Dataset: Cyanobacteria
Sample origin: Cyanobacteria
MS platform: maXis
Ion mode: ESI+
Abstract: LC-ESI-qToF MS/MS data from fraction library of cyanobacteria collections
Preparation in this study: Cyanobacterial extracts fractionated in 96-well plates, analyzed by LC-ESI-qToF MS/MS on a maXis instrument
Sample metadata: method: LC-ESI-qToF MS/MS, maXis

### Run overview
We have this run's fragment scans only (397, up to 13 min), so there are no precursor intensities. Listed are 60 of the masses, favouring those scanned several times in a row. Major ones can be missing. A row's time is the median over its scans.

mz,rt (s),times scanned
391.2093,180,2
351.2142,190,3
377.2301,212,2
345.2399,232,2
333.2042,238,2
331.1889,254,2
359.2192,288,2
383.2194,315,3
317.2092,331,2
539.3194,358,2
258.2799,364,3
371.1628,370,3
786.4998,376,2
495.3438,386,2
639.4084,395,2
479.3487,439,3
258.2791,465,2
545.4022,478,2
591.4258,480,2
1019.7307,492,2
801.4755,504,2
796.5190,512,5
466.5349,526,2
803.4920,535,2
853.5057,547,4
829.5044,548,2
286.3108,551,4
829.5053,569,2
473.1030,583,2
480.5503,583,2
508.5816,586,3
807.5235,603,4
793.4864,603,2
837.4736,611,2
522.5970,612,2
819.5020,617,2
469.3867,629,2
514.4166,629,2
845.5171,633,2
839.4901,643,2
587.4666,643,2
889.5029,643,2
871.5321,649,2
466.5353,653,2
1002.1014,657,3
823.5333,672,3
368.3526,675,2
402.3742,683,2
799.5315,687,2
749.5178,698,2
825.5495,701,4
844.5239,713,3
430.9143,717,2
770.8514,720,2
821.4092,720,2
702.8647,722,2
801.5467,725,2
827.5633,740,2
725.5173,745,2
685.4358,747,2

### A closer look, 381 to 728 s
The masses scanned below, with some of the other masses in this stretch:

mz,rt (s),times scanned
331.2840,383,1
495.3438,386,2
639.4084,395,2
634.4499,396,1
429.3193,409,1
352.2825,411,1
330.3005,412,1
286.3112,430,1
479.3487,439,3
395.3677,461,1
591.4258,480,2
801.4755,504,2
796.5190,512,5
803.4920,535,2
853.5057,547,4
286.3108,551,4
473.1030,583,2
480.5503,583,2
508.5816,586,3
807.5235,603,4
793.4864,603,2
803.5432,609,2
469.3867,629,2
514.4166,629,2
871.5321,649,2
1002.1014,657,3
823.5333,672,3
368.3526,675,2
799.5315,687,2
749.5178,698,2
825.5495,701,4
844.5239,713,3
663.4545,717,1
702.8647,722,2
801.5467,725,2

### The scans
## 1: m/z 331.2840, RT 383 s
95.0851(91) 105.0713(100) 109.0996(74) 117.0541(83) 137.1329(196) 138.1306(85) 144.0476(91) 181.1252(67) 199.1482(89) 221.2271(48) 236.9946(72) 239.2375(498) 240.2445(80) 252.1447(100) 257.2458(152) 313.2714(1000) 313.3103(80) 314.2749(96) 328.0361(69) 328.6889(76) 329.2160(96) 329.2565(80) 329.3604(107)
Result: The ion is C19H39O4+. (p = 0.97).
Assigned peaks: m/z 95.0851 C7H11+ | m/z 105.0713 C8H9+ | m/z 109.0996 C8H13+ | m/z 117.0541 C5H9O3+ | m/z 137.1329 C10H17+ | m/z 221.2271 C16H29+ | m/z 239.2375 C16H31O+ (loss of C3H8O3) | m/z 257.2458 C16H33O2+ (loss of C3H6O2) | m/z 313.2714 C19H37O3+ (loss of H2O)

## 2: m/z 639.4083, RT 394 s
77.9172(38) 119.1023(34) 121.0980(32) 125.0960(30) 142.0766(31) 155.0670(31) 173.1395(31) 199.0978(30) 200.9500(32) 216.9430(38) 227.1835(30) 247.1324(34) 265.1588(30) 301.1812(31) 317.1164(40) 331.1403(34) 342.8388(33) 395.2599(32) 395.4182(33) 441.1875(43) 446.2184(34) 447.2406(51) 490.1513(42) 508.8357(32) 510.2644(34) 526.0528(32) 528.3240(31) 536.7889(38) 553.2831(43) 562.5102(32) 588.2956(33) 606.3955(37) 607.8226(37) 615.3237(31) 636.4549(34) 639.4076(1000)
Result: Ion formula probably C33H60NaO10+. This ion alone may not settle the call.

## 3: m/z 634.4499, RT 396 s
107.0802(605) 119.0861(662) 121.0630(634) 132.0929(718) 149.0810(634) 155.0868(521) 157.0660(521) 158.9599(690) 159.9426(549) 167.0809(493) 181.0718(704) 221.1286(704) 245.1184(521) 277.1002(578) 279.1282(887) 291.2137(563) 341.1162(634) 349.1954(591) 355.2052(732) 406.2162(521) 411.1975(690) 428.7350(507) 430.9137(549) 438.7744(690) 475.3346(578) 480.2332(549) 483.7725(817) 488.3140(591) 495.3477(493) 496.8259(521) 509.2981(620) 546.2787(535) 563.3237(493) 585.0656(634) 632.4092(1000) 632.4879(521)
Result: Ion formula probably C33H64NO10+. This scan alone may not settle the call. Some main peaks are unassigned, so the spectrum may be mixed.

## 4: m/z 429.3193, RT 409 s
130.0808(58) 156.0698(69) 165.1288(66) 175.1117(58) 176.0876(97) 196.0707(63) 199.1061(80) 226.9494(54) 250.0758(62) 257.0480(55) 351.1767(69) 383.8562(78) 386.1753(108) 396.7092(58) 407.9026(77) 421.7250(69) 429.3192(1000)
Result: Ion formula probably C22H46NaO6+. This ion alone may not settle the call.

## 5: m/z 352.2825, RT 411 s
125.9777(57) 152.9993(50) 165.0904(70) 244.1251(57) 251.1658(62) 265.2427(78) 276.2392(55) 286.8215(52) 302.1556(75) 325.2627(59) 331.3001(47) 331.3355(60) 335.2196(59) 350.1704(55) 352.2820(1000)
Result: The ion is C19H39NNaO3+. This ion alone may not settle the call.

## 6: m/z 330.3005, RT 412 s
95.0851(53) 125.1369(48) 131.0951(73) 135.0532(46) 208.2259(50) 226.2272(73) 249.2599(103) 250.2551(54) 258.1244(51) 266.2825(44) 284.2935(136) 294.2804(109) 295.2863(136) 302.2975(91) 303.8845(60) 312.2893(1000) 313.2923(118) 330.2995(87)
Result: The ion is C19H40NO3+. (p = 0.97).
Chance of each structure for C19H39NO3 [M+H]+: CCCCCCCCCCCCCCC(O)CC(=O)NCCO (in silico): 10% | N-[(2S,3R)-1,3-dihydroxyoctadecan-2-yl]formamide, CCCCCCCCCCCCCCCC(O)C(CO)NC=O: 5% | Penaresidin B, CC(C)CC(O)CCCCCCCCCCC1NC(CO)C1O: 4% | none of these: 81%
Assigned peaks: m/z 95.0851 C7H11+ | m/z 249.2599 C18H33+ | m/z 250.2551 C17H32N+ | m/z 266.2825 C18H36N+ (loss of CH2O2 + H2O) | m/z 284.2935 C18H38NO+ (loss of CH2O2) | m/z 294.2804 C19H36NO+ (loss of 2 H2O) | m/z 312.2893 C19H38NO2+ (loss of H2O) | m/z 330.2995 precursor

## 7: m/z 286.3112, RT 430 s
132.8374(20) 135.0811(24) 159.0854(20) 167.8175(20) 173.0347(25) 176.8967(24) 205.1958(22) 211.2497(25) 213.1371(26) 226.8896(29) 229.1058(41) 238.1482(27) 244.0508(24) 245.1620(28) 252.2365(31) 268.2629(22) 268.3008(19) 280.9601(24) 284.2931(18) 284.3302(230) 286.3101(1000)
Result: The ion is C18H40NO+. This scan alone may not settle the call.

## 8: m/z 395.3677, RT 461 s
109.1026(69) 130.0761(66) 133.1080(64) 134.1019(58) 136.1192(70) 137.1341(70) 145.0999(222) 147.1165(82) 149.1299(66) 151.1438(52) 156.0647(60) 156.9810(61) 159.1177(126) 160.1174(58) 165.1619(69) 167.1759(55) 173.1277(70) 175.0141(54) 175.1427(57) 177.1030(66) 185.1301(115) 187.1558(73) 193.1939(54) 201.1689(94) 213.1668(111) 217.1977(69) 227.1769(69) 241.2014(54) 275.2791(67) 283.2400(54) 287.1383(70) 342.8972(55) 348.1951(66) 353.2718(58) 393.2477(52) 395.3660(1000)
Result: Ion formula probably C29H47+.

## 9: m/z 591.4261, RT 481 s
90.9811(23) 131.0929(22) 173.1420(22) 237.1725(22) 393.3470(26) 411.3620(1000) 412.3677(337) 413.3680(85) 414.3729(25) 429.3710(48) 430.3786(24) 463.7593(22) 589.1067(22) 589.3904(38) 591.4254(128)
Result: Tentatively CCC(CCC(C)C1CCC2C3C(=O)C=C4CC(OC5OC(CO)C(O)C(O)C5O)CCC4(C)C3CCC12C)C(C)C or a related isomer (C35H58O7, [M+H]+). (p = 0.57). Likely class: Steroids and steroid derivatives.
Assigned peaks: m/z 411.3620 C29H47O+ (loss of C6H12O6) | m/z 429.3710 C29H49O2+ (loss of C6H10O5) | m/z 591.4254 precursor

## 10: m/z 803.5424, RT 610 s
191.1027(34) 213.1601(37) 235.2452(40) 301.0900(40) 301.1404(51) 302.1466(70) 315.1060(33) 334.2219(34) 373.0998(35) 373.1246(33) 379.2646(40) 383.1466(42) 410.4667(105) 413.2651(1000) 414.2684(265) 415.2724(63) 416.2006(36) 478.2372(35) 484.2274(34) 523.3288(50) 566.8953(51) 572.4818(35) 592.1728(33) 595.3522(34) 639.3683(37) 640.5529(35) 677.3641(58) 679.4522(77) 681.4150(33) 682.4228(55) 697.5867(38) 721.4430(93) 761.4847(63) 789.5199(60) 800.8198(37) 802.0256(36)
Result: The ion is C48H76NaO8+. (p = 0.94).
Assigned peaks: m/z 789.5199 C47H74NaO8+ (loss of CH2)

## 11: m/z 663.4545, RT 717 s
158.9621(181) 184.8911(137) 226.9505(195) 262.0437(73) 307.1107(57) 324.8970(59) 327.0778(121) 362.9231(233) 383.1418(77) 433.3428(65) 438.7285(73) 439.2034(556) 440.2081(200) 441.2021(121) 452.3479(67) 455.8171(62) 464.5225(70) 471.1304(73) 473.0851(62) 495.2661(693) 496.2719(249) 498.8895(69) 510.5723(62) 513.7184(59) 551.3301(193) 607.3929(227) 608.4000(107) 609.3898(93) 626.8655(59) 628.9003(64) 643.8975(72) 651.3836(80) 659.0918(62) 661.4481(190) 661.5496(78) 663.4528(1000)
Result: The ion is C42H64O4P+. (p = 0.97).
Chance of each structure for C42H63O4P [M+H]+: Tris(2,4-di-tert-butylphenyl)phosphate, CC(C)(C)c1ccc(OP(=O)(Oc2ccc(C(C)(C)C)cc2C(C)(C)C)Oc2ccc(C(C)(C)C)cc2C(C)(C)C)c(C(C)(C)C)c1: 19% | tris(2,5-ditert-butylphenyl) phosphate, CC(C)(C)c1ccc(C(C)(C)C)c(OP(=O)(Oc2cc(C(C)(C)C)ccc2C(C)(C)C)Oc2cc(C(C)(C)C)ccc2C(C)(C)C)c1: 3% | none of these: 78%
Assigned peaks: m/z 383.1418 C22H24O4P+ | m/z 439.2034 C26H32O4P+ | m/z 495.2661 C30H40O4P+ (loss of C12H24) | m/z 551.3301 C34H48O4P+ (loss of C8H16) | m/z 607.3929 C38H56O4P+ (loss of C4H8) | m/z 663.4528 precursor

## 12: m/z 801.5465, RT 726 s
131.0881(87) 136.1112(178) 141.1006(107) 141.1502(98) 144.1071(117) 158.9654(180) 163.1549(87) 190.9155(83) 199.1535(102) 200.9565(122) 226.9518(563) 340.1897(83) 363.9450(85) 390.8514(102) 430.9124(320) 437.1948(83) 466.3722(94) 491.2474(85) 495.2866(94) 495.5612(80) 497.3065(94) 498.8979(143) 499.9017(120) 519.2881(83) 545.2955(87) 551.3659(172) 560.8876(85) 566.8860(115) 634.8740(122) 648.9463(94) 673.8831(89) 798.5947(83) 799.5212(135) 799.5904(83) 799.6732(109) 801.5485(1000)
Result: Ion formula probably C42H82KO11+. This ion alone may not settle the call. Some main peaks are unassigned, so the spectrum may be mixed.

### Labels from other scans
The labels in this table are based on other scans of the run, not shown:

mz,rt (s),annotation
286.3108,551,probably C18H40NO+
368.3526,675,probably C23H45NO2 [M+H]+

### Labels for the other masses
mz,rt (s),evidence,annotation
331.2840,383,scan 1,C19H39O4+
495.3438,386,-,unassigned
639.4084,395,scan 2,tentatively C33H60NaO10+
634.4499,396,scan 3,tentatively C33H64NO10+ (the spectrum may be mixed)
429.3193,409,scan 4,tentatively C22H46NaO6+
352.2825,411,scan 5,probably C19H39NNaO3+
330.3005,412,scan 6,C19H40NO3+
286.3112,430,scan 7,probably C18H40NO+
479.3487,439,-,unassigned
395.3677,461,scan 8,tentatively C29H47+
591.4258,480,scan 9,"tentatively CCC(CCC(C)C1CCC2C3C(=O)C=C4CC(OC5OC(CO)C(O)C(O)C5O)CCC4(C)C3CCC12C)C(C)C or an isomer, C35H58O7 [M+H]+"
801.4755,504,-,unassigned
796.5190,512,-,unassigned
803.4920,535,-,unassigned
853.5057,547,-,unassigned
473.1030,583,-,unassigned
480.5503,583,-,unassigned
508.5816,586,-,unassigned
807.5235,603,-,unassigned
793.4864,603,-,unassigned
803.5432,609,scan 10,C48H76NaO8+
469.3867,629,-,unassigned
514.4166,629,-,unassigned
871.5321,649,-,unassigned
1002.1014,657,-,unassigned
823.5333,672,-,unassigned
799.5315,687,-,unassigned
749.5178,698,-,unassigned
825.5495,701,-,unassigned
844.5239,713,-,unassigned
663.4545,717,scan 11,C42H64O4P+
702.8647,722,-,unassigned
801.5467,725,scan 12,tentatively C42H82KO11+ (the spectrum may be mixed)